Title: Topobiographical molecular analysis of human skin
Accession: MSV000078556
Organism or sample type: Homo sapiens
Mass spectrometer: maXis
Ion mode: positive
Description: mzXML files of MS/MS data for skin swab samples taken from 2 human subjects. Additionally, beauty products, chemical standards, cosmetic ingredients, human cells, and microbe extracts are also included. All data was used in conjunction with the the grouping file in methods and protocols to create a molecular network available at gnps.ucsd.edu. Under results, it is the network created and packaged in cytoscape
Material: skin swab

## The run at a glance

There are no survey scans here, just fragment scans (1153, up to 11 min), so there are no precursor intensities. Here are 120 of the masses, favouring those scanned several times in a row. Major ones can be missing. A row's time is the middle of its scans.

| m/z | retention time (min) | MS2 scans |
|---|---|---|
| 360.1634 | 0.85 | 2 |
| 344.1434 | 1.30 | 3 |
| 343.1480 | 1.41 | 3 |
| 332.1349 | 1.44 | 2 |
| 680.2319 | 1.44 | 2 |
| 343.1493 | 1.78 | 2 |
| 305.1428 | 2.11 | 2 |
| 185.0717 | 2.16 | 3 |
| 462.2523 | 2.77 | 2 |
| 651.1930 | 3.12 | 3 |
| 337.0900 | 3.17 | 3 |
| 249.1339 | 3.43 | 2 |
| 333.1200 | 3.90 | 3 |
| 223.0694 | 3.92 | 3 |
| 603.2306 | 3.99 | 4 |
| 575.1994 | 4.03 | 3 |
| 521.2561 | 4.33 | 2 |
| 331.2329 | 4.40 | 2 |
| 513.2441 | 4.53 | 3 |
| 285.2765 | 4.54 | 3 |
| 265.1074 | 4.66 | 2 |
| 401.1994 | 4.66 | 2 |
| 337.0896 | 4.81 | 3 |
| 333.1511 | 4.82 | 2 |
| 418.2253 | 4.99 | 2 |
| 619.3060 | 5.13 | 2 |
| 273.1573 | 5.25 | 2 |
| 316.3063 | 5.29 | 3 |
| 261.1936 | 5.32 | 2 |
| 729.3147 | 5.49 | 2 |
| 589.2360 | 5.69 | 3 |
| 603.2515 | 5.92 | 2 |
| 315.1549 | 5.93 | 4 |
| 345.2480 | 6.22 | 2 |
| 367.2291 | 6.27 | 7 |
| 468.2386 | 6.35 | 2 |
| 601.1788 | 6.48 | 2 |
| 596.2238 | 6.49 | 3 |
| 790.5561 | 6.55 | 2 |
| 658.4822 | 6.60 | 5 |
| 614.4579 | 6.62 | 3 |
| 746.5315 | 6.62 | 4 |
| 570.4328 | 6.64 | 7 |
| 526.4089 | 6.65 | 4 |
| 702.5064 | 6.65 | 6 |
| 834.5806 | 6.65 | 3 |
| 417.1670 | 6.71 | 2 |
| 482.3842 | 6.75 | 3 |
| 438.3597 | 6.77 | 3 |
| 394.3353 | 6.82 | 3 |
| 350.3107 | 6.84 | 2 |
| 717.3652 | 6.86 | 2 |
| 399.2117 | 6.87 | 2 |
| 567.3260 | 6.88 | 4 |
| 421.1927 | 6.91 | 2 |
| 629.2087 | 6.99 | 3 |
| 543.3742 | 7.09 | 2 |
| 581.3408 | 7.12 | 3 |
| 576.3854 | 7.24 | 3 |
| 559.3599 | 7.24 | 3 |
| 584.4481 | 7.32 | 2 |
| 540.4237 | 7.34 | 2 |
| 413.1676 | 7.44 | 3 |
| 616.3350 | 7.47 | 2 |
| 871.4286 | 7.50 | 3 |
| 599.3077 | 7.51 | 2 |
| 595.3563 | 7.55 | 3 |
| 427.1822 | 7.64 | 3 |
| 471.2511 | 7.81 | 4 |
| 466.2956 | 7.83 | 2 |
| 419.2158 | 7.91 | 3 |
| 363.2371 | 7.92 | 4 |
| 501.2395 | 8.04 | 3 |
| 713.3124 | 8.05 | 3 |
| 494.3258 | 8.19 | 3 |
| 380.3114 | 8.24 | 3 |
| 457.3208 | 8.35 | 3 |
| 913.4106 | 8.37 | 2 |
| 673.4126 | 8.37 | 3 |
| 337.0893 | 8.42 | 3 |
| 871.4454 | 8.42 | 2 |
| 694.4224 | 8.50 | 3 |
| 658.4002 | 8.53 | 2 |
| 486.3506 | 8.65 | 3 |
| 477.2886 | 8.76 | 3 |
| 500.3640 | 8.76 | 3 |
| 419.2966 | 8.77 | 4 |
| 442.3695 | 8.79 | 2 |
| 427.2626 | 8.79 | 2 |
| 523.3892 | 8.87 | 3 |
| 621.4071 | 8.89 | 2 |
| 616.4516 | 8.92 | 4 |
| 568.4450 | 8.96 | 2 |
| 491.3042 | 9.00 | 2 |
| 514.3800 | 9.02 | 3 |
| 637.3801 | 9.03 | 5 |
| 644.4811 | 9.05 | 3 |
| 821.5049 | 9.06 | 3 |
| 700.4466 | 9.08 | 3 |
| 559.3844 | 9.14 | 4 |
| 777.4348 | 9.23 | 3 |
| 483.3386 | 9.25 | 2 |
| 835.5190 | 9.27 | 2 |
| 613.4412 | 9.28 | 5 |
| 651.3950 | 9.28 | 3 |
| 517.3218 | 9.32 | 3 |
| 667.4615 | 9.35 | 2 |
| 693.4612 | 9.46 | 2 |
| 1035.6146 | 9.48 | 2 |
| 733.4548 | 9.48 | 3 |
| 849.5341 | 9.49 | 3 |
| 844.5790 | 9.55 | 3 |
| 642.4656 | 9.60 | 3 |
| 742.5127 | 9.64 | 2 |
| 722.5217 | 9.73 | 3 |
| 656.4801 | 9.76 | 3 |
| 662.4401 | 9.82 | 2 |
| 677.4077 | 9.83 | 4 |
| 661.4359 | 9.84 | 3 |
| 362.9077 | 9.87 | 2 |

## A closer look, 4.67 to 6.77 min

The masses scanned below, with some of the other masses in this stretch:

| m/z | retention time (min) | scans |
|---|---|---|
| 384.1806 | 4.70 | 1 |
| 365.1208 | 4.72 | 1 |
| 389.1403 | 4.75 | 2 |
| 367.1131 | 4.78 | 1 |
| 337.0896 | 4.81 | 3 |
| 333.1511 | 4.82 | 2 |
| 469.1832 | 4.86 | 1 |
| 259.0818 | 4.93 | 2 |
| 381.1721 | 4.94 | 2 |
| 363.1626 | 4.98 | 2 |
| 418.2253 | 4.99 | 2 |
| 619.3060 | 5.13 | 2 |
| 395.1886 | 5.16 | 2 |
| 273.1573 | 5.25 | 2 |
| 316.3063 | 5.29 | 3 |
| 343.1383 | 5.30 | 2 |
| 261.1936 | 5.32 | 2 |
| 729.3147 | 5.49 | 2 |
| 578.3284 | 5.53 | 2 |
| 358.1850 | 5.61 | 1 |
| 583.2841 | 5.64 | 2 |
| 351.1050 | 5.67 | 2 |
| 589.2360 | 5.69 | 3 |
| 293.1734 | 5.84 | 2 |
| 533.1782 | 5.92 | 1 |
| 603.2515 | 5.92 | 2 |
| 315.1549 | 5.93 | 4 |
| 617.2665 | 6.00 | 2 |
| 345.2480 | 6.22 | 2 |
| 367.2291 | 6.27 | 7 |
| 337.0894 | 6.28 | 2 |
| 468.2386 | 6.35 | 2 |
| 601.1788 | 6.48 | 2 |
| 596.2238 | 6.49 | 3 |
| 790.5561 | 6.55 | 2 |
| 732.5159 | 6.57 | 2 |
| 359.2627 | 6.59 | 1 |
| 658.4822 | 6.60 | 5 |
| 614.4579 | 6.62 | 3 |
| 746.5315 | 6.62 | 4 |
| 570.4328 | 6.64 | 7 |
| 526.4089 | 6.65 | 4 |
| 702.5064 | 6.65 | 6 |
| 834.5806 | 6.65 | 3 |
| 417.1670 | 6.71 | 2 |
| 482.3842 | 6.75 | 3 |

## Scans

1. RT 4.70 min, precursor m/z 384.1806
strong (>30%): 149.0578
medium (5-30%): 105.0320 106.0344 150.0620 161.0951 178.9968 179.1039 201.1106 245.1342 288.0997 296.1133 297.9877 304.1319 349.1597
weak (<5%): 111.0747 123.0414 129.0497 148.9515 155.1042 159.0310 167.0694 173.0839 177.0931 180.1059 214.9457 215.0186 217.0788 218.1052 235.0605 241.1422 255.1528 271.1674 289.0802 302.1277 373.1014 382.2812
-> Ion formula probably C22H26NO5+. Confidence 0.63.
Fragment ions:
m/z 304.1319 C20H18NO2+
m/z 288.0997 C19H14NO2+
m/z 271.1674 C18H23O2+
m/z 245.1342 C12H21O5+
m/z 201.1106 C10H17O4+
m/z 179.1039 C11H15O2+
m/z 167.0694 C9H11O3+
m/z 161.0951 C11H13O+
m/z 149.0578 C9H9O2+
m/z 105.0320 C7H5O+

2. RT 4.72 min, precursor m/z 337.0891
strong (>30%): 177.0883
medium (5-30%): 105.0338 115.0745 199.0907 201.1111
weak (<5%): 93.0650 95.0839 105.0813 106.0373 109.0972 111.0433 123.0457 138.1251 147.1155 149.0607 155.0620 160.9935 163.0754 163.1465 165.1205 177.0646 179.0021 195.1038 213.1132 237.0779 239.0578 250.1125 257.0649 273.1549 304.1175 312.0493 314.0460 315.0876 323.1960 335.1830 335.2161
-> Ion formula probably C14H18NaO8+. The call may need more than this one scan. Confidence 0.54.
Fragment ions:
m/z 257.0649 C11H13O7+ (C3H5NaO lost)
m/z 213.1132 C11H17O4+
m/z 201.1111 C10H17O4+
m/z 149.0607 C9H9O2+
m/z 115.0745 C6H11O2+
m/z 111.0433 C6H7O2+
m/z 105.0338 C7H5O+

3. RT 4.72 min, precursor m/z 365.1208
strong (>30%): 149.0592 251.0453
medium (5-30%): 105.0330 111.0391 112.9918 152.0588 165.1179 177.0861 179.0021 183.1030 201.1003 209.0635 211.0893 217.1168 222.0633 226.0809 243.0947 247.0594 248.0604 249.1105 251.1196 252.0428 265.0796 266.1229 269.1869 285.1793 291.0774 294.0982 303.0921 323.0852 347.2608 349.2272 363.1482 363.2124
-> Ion formula probably C16H22NaO8+. This ion alone may not settle the call.

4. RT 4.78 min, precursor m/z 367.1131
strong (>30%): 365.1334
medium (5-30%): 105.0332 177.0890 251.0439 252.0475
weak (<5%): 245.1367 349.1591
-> Ion formula probably C19H20NaO6+. This ion alone may not settle the call. Much of the strong signal is not assigned to this ion.

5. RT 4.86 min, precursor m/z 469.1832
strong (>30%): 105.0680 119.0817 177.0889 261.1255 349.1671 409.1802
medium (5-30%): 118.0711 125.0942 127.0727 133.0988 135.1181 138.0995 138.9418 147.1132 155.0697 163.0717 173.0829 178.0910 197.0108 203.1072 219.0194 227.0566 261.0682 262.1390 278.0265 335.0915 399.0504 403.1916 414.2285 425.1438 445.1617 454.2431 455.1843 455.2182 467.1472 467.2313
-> Ion formula probably C24H30NaO8+.

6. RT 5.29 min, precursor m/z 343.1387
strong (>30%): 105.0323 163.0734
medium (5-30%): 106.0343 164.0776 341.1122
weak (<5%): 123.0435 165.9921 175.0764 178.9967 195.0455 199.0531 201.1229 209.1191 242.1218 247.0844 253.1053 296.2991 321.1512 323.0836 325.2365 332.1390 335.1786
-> Ion formula probably C16H23O8+. This ion alone may not settle the call. Confidence 0.62.
Fragment ions:
m/z 163.0734 C10H11O2+
m/z 105.0323 C7H5O+

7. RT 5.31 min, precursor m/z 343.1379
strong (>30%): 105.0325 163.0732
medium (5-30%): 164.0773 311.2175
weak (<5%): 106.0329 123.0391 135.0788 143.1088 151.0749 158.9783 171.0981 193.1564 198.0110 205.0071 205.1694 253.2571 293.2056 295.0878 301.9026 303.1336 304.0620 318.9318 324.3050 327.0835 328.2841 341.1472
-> Ion formula probably C16H23O8+. This ion alone may not settle the call. Confidence 0.74.
Fragment ions:
m/z 163.0732 C10H11O2+
m/z 151.0749 C9H11O2+
m/z 105.0325 C7H5O+

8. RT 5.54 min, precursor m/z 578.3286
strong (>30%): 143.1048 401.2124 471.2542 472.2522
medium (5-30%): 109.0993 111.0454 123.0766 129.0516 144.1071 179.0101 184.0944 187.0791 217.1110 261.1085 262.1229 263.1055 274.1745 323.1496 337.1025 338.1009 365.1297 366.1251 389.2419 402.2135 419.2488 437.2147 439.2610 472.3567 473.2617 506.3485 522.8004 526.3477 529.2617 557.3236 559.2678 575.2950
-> Ion formula probably C38H44NO4+. This ion alone may not settle the call. Confidence 0.51.
Fragment ions:
m/z 471.2542 C31H35O4+
m/z 439.2610 C31H35O2+
m/z 389.2419 C27H33O2+
m/z 263.1055 C18H15O2+
m/z 262.1229 C18H16NO+
m/z 261.1085 C15H17O4+
m/z 184.0944 C9H14NO3+
m/z 143.1048 C8H15O2+
m/z 109.0993 C8H13+

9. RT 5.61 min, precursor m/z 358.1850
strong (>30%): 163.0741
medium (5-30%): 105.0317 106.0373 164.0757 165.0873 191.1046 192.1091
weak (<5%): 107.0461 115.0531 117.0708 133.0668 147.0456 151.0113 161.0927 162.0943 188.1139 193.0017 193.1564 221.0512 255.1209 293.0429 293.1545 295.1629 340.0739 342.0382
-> Ion formula probably C17H28NO7+. This ion alone may not settle the call. Confidence 0.55.
Fragment ions:
m/z 293.1545 C13H25O7+ (C4H3N lost)
m/z 193.1564 C13H21O+
m/z 191.1046 C12H15O2+
m/z 163.0741 C10H11O2+
m/z 117.0708 C9H9+
m/z 105.0317 C7H5O+

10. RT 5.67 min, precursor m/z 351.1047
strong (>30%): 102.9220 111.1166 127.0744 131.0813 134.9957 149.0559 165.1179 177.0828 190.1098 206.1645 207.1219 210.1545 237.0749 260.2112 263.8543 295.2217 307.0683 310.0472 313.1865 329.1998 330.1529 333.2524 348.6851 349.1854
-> Ion formula probably C16H16N4NaO4+. This ion alone may not settle the call.

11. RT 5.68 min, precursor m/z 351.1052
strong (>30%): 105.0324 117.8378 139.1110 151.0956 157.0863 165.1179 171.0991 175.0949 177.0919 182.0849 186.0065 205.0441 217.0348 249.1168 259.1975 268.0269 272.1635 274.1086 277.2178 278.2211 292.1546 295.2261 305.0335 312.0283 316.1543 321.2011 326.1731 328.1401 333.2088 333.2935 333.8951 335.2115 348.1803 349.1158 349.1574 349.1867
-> Ion formula probably C16H16N4NaO4+. This ion alone may not settle the call.

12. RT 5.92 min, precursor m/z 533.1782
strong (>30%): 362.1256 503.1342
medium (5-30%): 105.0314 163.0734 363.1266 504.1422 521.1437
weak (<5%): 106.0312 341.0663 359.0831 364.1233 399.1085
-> Ion formula probably C30H29O9+. This ion alone may not settle the call. Confidence 0.54.
Fragment ions:
m/z 503.1342 C28H23O9+ (C2H6 lost)
m/z 399.1085 C21H19O8+
m/z 163.0734 C10H11O2+
m/z 105.0314 C7H5O+

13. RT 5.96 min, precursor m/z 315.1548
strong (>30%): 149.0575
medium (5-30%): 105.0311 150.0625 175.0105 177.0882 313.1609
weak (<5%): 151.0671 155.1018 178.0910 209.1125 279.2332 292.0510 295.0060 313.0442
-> Ion formula probably C17H24NaO4+. Confidence 0.54.
Possible structures for C17H24O4 [M+Na]+ (probability):
2-octanoyloxyethyl benzoate, CCCCCCCC(=O)OCCOC(=O)c1ccccc1, p=19%
2-(2-ethylhexanoyloxy)ethyl benzoate, CCCCC(CC)C(=O)OCCOC(=O)c1ccccc1, p=5%
other, p=76%

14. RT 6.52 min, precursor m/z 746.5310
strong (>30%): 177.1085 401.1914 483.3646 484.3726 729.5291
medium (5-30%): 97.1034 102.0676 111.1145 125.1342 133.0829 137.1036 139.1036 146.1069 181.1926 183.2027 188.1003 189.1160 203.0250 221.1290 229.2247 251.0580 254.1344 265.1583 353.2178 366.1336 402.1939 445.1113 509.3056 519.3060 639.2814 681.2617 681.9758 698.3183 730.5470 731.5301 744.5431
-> Tentatively the lipid PS 34:0 (C40H78NO10P, [M+H-H2O]+). Confidence 0.58.
Fragment ions:
m/z 519.3060 C26H48O8P+
m/z 484.3726 C24H55NO6P+
m/z 483.3646 C28H51O6+
m/z 265.1583 C19H21O+
m/z 181.1926 C13H25+
m/z 111.1145 C8H15+

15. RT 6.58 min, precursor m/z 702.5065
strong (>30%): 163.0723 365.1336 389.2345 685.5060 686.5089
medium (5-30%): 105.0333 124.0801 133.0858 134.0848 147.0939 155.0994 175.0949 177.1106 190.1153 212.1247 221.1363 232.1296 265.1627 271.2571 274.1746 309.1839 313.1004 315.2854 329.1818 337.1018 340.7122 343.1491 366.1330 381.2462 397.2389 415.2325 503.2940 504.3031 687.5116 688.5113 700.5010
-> Ion formula probably C38H73NO8P+. The call may need more than this one scan. Confidence 0.61.
Fragment ions:
m/z 504.3031 C25H47NO7P+
m/z 315.2854 C19H39O3+
m/z 212.1247 C11H18NO3+
m/z 175.0949 C8H15O4+
m/z 105.0333 C7H5O+

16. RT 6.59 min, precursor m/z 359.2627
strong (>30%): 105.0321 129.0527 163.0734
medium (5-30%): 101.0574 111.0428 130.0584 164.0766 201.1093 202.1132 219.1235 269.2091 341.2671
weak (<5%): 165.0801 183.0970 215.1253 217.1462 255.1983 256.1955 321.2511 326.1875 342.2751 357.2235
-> Probably not a sample metabolite as such: magnesium adduct ion, MgC17H36N4ONa+. Confidence 0.52.

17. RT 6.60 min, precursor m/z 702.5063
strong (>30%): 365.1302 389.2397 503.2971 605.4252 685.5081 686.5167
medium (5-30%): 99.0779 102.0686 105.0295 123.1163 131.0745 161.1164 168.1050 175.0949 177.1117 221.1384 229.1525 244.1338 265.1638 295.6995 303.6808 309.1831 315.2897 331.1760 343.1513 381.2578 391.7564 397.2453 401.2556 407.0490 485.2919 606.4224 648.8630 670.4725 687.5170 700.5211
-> Ion formula probably C38H73NO8P+. The call may need more than this one scan. Confidence 0.61.
Fragment ions:
m/z 670.4725 C37H69NO7P+ (CH4O lost)
m/z 606.4224 C35H61NO5P+
m/z 397.2453 C22H38O4P+
m/z 389.2397 C20H38O5P+
m/z 315.2897 C19H39O3+
m/z 244.1338 C15H18NO2+
m/z 175.0949 C8H15O4+
m/z 161.1164 C8H17O3+
m/z 123.1163 C9H15+

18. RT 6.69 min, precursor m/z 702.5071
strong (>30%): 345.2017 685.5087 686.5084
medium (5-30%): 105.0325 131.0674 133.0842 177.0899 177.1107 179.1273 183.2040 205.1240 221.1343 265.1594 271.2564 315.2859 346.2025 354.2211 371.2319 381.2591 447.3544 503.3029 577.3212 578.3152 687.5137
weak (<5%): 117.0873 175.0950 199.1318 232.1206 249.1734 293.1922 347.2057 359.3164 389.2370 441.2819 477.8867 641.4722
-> Ion formula probably C38H73NO8P+. The call may need more than this one scan.

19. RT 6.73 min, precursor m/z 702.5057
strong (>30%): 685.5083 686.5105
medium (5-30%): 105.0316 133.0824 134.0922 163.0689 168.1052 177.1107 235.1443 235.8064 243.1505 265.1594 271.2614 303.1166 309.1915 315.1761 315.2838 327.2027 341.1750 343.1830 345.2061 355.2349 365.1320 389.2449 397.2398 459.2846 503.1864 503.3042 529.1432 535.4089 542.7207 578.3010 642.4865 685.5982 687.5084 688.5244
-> Ion formula probably C38H73NO8P+. The call may need more than this one scan. Confidence 0.67.
Fragment ions:
m/z 459.2846 C24H44O6P+
m/z 389.2449 C20H38O5P+
m/z 345.2061 C21H29O4+
m/z 341.1750 C21H25O4+
m/z 271.2614 C17H35O2+
m/z 265.1594 C19H21O+
m/z 105.0316 C7H5O+

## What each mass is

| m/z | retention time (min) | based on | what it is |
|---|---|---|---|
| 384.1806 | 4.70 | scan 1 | tentatively C22H26NO5+ |
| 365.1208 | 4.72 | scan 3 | tentatively C16H22NaO8+ |
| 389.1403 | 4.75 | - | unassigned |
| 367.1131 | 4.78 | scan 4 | tentatively C19H20NaO6+ (the spectrum may be mixed) |
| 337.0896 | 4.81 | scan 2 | tentatively C14H18NaO8+ |
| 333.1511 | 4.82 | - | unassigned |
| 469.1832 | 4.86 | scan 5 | tentatively C24H30NaO8+ |
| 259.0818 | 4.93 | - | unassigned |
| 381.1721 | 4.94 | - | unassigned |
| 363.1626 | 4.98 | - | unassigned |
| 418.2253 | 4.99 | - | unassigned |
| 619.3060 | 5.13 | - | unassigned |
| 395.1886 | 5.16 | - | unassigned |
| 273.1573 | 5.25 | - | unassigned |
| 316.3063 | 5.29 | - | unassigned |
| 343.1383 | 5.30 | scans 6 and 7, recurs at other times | tentatively C16H23O8+ (perhaps background, or a peak's tail) |
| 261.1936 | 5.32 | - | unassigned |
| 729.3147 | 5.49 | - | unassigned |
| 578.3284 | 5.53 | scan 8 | tentatively C38H44NO4+ |
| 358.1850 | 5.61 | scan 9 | tentatively C17H28NO7+ |
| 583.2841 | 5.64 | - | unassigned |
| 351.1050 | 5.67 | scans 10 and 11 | tentatively C16H16N4NaO4+ |
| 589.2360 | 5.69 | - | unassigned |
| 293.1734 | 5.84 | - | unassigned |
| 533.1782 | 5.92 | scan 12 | tentatively C30H29O9+ |
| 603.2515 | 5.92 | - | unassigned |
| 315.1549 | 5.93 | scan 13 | tentatively C17H24NaO4+ |
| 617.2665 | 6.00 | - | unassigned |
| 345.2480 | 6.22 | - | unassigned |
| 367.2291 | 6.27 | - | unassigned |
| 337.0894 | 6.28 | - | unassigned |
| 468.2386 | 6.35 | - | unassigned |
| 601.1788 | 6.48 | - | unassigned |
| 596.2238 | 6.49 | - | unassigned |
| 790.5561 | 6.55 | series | likely an ethoxylated polymer, one of a series 44.026 Da apart in neutral mass |
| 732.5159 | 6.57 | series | likely an ethoxylated polymer, one of a series 44.026 Da apart in neutral mass |
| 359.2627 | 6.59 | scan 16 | probably a magnesium adduct ion |
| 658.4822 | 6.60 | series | likely an ethoxylated polymer, one of a series 44.026 Da apart in neutral mass |
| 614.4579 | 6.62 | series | likely an ethoxylated polymer, one of a series 44.026 Da apart in neutral mass |
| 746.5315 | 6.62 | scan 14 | tentatively PS 34:0, C40H78NO10P [M+H-H2O]+, though it lies in a PEG-type series |
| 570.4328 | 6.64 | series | likely an ethoxylated polymer, one of a series 44.026 Da apart in neutral mass |
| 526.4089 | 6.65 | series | likely an ethoxylated polymer, one of a series 44.026 Da apart in neutral mass |
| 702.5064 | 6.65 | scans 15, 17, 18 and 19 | tentatively C38H73NO8P+, in a PEG-type series, so probably a contaminant |
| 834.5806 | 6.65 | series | likely an ethoxylated polymer, one of a series 44.026 Da apart in neutral mass |
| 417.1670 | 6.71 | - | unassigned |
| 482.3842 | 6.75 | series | likely an ethoxylated polymer, one of a series 44.026 Da apart in neutral mass |